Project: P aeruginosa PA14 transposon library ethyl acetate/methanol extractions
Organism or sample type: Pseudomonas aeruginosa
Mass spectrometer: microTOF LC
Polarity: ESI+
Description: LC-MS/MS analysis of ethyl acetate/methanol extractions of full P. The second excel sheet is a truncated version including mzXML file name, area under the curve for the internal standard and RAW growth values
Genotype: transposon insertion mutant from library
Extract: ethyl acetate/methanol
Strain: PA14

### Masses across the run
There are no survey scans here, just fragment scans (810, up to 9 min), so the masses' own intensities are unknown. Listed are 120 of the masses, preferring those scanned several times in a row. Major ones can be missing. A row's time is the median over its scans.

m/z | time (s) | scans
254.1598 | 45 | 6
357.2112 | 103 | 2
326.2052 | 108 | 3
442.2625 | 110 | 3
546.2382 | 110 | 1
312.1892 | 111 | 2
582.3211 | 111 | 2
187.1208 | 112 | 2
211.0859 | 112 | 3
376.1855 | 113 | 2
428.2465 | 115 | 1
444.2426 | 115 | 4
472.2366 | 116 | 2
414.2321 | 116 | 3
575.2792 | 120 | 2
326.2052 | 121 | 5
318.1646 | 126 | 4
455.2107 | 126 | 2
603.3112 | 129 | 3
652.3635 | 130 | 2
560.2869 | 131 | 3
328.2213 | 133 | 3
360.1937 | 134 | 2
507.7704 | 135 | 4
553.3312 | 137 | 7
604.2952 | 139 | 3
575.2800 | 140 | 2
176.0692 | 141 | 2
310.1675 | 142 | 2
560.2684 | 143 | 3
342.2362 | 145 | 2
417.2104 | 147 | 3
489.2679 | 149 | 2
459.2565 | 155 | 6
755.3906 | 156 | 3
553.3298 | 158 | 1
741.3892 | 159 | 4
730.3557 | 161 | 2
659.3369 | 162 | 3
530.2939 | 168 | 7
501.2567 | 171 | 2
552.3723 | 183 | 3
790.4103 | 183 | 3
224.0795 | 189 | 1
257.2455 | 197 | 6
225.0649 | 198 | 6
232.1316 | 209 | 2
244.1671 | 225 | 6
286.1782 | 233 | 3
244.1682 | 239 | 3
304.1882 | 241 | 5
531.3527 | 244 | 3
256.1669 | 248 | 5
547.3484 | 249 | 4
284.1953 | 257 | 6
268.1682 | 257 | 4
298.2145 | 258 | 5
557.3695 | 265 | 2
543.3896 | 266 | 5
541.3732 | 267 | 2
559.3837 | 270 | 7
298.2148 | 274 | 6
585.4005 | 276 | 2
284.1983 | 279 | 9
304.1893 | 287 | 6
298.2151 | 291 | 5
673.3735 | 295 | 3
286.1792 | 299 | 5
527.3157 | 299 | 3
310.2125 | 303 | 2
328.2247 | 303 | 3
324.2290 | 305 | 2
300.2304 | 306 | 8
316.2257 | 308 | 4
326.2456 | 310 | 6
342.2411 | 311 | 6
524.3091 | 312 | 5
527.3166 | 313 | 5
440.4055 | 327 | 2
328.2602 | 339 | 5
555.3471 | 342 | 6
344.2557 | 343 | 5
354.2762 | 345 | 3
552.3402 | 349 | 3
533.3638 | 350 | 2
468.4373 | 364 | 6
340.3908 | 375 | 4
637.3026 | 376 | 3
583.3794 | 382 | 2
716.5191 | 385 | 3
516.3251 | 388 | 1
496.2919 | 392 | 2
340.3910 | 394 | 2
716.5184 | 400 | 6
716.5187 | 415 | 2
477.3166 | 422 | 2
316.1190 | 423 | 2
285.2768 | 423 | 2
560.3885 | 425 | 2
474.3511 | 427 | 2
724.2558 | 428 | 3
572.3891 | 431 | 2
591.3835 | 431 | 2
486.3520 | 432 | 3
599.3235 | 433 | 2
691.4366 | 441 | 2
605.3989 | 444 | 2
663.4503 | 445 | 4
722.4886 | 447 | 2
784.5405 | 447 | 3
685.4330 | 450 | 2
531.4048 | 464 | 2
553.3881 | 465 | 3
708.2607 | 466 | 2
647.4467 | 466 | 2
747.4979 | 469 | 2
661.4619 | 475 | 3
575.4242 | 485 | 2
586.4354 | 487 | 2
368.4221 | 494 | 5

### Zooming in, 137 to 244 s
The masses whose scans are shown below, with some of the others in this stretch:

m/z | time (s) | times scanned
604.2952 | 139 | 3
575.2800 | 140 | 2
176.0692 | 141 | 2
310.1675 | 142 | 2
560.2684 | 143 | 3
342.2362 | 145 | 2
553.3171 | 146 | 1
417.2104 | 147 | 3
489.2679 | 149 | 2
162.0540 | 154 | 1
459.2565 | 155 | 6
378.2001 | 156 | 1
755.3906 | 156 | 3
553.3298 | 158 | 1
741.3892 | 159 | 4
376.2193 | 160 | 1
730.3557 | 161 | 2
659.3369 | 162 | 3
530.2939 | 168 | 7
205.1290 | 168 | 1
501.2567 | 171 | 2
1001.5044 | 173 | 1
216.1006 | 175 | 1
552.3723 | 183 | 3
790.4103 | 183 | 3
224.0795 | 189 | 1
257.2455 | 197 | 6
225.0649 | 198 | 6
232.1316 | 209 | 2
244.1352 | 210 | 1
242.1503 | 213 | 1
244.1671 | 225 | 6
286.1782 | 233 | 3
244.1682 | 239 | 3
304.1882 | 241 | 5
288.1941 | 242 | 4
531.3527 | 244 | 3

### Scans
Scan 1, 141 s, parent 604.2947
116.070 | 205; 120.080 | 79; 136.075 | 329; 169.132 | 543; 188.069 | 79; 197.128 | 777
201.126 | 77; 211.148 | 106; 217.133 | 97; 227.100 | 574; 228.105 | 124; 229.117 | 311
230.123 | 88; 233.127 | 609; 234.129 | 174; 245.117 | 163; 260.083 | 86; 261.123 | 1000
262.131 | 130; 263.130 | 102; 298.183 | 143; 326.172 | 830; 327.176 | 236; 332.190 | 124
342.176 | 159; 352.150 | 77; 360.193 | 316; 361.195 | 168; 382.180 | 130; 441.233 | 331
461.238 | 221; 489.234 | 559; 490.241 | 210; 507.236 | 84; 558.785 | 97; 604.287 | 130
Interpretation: [M+H]+ of C29H41N5O9; probably beta-casochemotide-1, CC(C)C(NC(=O)C1CCCN1C(=O)C(N)Cc1ccc(O)cc1)C(=O)NC(CCC(=O)O)C(=O)N1CCCC1C(=O)O or a near isomer.
Fragment ions:
116.070 C5H10NO2+
120.080 C8H10N+
136.075 C8H10NO+
197.128 C10H17N2O2+
201.126 C14H17O+
211.148 C16H19+
217.133 C13H17N2O+
229.117 C10H17N2O4+
245.117 C15H17O3+
261.123 C14H17N2O3+
461.238 C23H33N4O6+
489.234 C24H33N4O7+
507.236 C25H35N2O9+ (loss of C4H7N3)

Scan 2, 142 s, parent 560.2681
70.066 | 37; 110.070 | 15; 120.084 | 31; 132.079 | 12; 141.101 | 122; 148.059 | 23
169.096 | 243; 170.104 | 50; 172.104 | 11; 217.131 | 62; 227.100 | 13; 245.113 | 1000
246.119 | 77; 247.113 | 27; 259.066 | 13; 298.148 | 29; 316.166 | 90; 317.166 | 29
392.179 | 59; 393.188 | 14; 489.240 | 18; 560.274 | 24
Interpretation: [M+H]+ of C27H37N5O8; probably CC(N)C(=O)N1CCCC1C(=O)NC(Cc1ccccc1)C(=O)N1CCCC1C(=O)NC(CCC(=O)O)C(=O)O or a near isomer.
Fragment ions:
169.096 C8H13N2O2+
170.104 C6H12N5O+
217.131 C8H17N4O3+
245.113 C10H17N2O5+
560.274 C27H38N5O8+ precursor

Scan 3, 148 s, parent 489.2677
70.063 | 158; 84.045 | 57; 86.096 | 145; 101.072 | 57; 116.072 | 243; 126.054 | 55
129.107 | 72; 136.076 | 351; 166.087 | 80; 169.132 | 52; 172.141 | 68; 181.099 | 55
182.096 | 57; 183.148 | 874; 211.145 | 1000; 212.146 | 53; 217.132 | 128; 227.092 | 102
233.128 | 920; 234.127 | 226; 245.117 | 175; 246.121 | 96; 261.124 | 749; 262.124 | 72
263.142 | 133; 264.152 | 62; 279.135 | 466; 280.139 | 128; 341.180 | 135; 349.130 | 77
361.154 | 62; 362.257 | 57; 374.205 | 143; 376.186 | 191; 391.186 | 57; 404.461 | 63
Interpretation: [M+H]+ of C25H36N4O6; a weak lead is CC(C)CC(N)C(=O)N1CCCC1C(=O)NC(Cc1ccc(O)cc1)C(=O)N1CCCC1C(=O)O or something close to it. Class: Polypeptides.
Fragment ions:
84.045 C4H6NO+
86.096 C5H12N+
101.072 C4H9N2O+
116.072 C5H10NO2+
126.054 C6H8NO2+
136.076 C8H10NO+
166.087 C9H12NO2+
169.132 C9H17N2O+
181.099 C14H13+
182.096 C13H12N+
183.148 C10H19N2O+
211.145 C11H19N2O2+
217.132 C13H17N2O+
233.128 C13H17N2O2+
234.127 C17H16N+
245.117 C15H17O3+
261.124 C14H17N2O3+
262.124 C18H16NO+
362.257 C24H32N3+
374.205 C20H28N3O4+
376.186 C19H26N3O5+
391.186 C20H27N2O6+ (loss of C5H10N2)
Ranked candidates for C25H36N4O6 [M+H]+:
CC(C)CC(N)C(=O)N1CCCC1C(=O)NC(Cc1ccc(O)cc1)C(=O)N1CCCC1C(=O)O: 0.34
CCC(C)C(N)C(=O)N1CCCC1C(=O)NC(Cc1ccc(O)cc1)C(=O)N1CCCC1C(=O)O (in silico): 0.06
not listed: 0.60

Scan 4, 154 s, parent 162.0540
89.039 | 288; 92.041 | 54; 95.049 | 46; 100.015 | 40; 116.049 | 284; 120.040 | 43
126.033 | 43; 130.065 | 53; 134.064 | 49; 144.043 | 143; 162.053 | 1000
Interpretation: Tentative composition C9H8NO2+. A better scan would help confirm this.
Fragment ions:
89.039 C7H5+ (loss of C2H3NO2)
95.049 C6H7O+ (loss of C3HNO)
116.049 C8H6N+ (loss of CH2O2)
144.043 C9H6NO+ (loss of H2O)
162.053 C9H8NO2+ precursor
Ranked candidates for C9H7NO2 [M+H]+:
2,8-Quinolinediol, O=c1ccc2cccc(O)c2[nH]1: 0.15
quinoline-2,6-diol, Oc1ccc2nc(O)ccc2c1: 0.03
not listed: 0.82

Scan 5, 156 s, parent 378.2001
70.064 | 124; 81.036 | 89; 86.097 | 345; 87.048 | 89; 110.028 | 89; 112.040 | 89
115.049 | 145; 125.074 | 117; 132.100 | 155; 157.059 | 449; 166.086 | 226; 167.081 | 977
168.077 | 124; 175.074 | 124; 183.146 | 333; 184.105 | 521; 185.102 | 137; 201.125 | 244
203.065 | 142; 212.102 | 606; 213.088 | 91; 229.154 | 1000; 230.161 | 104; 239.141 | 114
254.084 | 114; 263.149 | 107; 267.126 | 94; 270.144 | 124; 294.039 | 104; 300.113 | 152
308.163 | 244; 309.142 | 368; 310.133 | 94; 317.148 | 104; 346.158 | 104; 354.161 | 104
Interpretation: Probably not a sample metabolite as such: magnesium adduct ion, MgC18H30N2O5+.

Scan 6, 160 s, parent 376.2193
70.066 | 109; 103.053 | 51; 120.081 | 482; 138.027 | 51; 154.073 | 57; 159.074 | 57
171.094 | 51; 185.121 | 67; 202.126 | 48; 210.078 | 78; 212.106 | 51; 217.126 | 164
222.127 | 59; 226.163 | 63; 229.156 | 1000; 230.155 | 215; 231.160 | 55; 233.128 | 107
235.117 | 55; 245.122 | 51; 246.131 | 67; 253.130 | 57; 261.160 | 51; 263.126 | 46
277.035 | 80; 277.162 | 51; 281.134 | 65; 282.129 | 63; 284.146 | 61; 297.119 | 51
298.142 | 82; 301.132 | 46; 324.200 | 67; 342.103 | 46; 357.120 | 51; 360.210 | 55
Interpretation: Tentative composition C20H30N3O4+.
Fragment ions:
70.066 C4H8N+
103.053 C8H7+
120.081 C8H10N+
210.078 C10H12NO4+
212.106 C14H14NO+
229.156 C11H21N2O3+
230.155 C15H20NO+
233.128 C13H17N2O2+
261.160 C15H21N2O2+
263.126 C15H19O4+
298.142 C18H20NO3+
Ranked candidates for C20H29N3O4 [M+H]+:
Phe-Pro-Ile, CCC(C)C(NC(=O)C1CCCN1C(=O)C(N)Cc1ccccc1)C(=O)O: 0.38
CC(C)C(NC(=O)C1CCN(C(=O)C(N)Cc2ccccc2)CC1)C(=O)O: 0.06
not listed: 0.56

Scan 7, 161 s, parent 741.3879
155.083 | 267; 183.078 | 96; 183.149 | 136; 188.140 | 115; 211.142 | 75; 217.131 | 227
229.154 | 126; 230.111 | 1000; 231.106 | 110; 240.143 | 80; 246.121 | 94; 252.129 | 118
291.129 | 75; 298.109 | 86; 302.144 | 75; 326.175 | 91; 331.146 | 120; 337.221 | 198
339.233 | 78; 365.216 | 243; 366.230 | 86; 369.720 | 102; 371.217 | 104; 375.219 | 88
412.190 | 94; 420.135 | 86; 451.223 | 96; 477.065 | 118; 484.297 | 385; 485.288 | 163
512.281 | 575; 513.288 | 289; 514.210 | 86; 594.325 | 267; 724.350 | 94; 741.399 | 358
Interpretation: [M+H]+ of C36H52N8O9; a weak lead is CCC(C)C(NC(=O)C1CCCN1C(=O)CNC(=O)C1CCCN1C(=O)C(N)Cc1ccccc1)C(=O)N1CCCC1C(=O)NC(CC(N)=O)C(=O)O or something close to it. A better scan would help confirm this.
Fragment ions:
155.083 C7H11N2O2+
183.078 C8H11N2O3+
183.149 C10H19N2O+
188.140 C8H18N3O2+
252.129 C7H18N5O5+
741.399 C36H53N8O9+ precursor

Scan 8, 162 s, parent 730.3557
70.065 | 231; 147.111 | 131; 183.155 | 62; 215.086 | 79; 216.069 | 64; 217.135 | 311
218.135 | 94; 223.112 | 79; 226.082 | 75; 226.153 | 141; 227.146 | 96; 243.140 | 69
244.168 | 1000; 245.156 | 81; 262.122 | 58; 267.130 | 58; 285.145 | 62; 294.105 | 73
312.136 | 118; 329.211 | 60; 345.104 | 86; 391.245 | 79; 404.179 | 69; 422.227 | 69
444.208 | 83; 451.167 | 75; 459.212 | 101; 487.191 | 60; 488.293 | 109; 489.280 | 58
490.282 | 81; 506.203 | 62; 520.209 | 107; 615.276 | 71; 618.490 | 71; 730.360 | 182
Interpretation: Likely formula C35H51N7O8S ([M+H]+, ion C35H52N7O8S+). Class: Polypeptides. A better scan would help confirm this.
Fragment ions:
70.065 C4H8N+
730.360 C35H52N7O8S+ precursor
Ranked candidates for C35H51N7O8S [M+H]+:
CSCCC(NC(=O)C1CCC(=O)N1)C(=O)N1CCCC1C(=O)NC(Cc1ccccc1)C(=O)N1CCCC1C(=O)NC(CCCCN)C(=O)O (in silico): 0.20
not listed: 0.80

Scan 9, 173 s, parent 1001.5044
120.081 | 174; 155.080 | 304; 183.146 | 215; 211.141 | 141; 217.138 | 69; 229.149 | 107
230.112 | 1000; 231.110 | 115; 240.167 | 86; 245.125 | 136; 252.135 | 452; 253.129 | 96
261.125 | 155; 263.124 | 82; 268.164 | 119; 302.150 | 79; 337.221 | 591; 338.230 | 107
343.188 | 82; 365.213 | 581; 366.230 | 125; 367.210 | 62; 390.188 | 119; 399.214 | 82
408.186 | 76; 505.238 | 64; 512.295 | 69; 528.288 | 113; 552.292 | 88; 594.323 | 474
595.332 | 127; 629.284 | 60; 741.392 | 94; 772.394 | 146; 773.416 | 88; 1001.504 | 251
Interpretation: Tentative composition C50H69N10O12+.
Fragment ions:
120.081 C8H10N+
252.135 C12H18N3O3+
1001.504 C50H69N10O12+ precursor

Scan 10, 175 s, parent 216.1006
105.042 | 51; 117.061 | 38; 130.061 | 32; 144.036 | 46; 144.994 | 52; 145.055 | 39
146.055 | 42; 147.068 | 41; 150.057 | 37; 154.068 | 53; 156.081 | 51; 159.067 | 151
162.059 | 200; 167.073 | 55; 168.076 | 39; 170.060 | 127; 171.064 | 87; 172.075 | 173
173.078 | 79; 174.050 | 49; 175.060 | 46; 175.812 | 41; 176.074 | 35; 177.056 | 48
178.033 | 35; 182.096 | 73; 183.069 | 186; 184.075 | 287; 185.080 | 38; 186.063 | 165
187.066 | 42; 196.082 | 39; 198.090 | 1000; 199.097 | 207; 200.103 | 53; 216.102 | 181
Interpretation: Likely formula C13H13NO2 ([M+H]+, ion C13H14NO2+).
Fragment ions:
156.081 C11H10N+ (loss of C2H4O2)
170.060 C11H8NO+ (loss of C2H6O)
172.075 C11H10NO+ (loss of C2H4O)
198.090 C13H12NO+ (loss of H2O)
216.102 C13H14NO2+ precursor

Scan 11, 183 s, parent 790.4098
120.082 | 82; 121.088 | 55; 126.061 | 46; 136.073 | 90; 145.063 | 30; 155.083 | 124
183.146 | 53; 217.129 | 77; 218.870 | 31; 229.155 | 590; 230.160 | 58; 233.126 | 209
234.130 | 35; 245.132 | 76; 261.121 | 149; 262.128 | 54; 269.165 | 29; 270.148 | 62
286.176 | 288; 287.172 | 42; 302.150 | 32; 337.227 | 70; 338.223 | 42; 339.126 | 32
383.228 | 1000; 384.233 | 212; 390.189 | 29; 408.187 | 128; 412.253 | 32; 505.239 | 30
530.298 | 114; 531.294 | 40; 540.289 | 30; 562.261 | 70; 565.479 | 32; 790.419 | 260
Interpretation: [M+H]+ of C41H55N7O9; probably CCC(C)C(NC(=O)C1CCCN1C(=O)CNC(=O)C1CCCN1C(=O)C(Cc1ccccc1)NC(=O)C1CCCN1C(=O)C(N)Cc1ccc(O)cc1)C(=O)O or a near isomer.
Fragment ions:
120.082 C8H10N+
121.088 C5H13O3+
155.083 C7H11N2O2+
217.129 C8H17N4O3+
229.155 C11H21N2O3+
245.132 C19H17+
338.223 C21H28N3O+
790.419 C41H56N7O9+ precursor

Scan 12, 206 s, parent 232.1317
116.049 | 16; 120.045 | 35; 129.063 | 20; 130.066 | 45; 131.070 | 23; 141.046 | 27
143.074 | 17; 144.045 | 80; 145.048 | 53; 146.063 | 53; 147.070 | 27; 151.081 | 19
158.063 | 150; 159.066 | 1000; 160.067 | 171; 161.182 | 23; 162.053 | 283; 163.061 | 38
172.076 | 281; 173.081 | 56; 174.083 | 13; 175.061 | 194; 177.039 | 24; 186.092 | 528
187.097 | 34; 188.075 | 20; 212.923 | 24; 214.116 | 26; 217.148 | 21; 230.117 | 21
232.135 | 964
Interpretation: Tentatively 1-hydroxy-2-pentylquinolin-4-one, CCCCCc1cc(=O)c2ccccc2n1O (C14H17NO2, [M+H]+). Class: Quinolines and derivatives.
Fragment ions:
130.066 C9H8N+
144.045 C9H6NO+ (loss of C5H12O)
162.053 C9H8NO2+ (loss of C5H10)
172.076 C11H10NO+ (loss of C3H8O)
186.092 C12H12NO+ (loss of C2H6O)
232.135 C14H18NO2+ precursor
Ranked candidates for C14H17NO2 [M+H]+:
1-hydroxy-2-pentylquinolin-4-one, CCCCCc1cc(=O)c2ccccc2n1O: 0.58
not listed: 0.42

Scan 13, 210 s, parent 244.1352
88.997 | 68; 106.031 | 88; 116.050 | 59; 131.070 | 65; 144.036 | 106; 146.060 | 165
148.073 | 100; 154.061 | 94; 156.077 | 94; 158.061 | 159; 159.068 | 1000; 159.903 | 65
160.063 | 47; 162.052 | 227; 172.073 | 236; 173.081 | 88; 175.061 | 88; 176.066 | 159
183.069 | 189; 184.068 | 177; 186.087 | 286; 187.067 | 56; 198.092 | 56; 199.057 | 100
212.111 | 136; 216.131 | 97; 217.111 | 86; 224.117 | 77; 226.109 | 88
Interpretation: Likely formula C15H17NO2 ([M+H]+, ion C15H18NO2+).

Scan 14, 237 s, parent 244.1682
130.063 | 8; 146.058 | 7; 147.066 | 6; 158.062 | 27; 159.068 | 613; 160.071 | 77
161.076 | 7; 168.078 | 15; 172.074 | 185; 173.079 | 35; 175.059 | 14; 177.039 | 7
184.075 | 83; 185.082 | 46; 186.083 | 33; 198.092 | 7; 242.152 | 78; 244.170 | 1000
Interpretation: [M+H]+ of C16H21NO, probably HHQ, CCCCCCCc1cc(=O)c2ccccc2[nH]1. Class: Quinolines and derivatives.
Fragment ions:
172.074 C11H10NO+ (*CCc1cc(=O)c2ccccc2[nH]1)
244.170 C16H22NO+ precursor
Ranked candidates for C16H21NO [M+H]+:
HHQ, CCCCCCCc1cc(=O)c2ccccc2[nH]1: 0.87
not listed: 0.13

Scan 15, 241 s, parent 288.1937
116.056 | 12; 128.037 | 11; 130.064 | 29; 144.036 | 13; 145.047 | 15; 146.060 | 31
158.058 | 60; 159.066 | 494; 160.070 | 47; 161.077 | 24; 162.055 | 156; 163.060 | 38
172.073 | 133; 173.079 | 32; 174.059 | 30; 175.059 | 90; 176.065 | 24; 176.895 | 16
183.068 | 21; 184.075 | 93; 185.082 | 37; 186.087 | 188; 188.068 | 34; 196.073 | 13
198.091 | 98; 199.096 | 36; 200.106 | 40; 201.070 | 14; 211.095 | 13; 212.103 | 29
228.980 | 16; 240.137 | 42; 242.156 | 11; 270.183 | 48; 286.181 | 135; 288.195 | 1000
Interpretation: Ion formula C18H26NO2+; adduct and structure open.

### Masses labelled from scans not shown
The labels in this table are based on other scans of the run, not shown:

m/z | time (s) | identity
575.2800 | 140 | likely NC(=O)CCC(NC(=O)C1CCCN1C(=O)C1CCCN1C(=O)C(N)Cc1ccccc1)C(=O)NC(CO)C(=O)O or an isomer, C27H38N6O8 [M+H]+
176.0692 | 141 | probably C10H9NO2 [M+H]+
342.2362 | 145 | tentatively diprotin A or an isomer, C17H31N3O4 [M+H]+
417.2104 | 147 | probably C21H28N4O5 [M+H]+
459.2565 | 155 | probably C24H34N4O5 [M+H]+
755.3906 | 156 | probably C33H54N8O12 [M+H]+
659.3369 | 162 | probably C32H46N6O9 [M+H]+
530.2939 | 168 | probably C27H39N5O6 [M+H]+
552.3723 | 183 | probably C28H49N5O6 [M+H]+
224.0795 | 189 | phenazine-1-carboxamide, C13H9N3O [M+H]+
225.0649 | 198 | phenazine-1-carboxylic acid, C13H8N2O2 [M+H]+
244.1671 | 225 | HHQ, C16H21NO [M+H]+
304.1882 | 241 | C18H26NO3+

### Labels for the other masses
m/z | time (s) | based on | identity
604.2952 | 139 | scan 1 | likely beta-casochemotide-1 or an isomer, C29H41N5O9 [M+H]+
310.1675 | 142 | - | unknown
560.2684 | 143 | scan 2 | likely CC(N)C(=O)N1CCCC1C(=O)NC(Cc1ccccc1)C(=O)N1CCCC1C(=O)NC(CCC(=O)O)C(=O)O or an isomer, C27H37N5O8 [M+H]+
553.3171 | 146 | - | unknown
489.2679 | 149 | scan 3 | tentatively CC(C)CC(N)C(=O)N1CCCC1C(=O)NC(Cc1ccc(O)cc1)C(=O)N1CCCC1C(=O)O or an isomer, C25H36N4O6 [M+H]+
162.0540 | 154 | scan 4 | tentatively C9H8NO2+
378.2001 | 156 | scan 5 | probably a magnesium adduct ion
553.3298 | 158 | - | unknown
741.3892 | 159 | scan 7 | tentatively CCC(C)C(NC(=O)C1CCCN1C(=O)CNC(=O)C1CCCN1C(=O)C(N)Cc1ccccc1)C(=O)N1CCCC1C(=O)NC(CC(N)=O)C(=O)O or an isomer, C36H52N8O9 [M+H]+
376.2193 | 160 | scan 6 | tentatively C20H30N3O4+
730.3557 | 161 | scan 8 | probably C35H51N7O8S [M+H]+
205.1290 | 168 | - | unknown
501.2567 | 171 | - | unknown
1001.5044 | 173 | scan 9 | tentatively C50H69N10O12+
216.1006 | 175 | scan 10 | probably C13H13NO2 [M+H]+
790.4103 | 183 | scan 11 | likely CCC(C)C(NC(=O)C1CCCN1C(=O)CNC(=O)C1CCCN1C(=O)C(Cc1ccccc1)NC(=O)C1CCCN1C(=O)C(N)Cc1ccc(O)cc1)C(=O)O or an isomer, C41H55N7O9 [M+H]+
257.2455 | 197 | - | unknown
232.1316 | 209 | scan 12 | tentatively 1-hydroxy-2-pentylquinolin-4-one, C14H17NO2 [M+H]+
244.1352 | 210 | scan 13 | probably C15H17NO2 [M+H]+
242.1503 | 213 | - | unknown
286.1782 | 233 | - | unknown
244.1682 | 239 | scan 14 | likely HHQ, C16H21NO [M+H]+
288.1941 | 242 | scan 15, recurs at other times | probably C18H26NO2+ (perhaps background, or a peak's tail)
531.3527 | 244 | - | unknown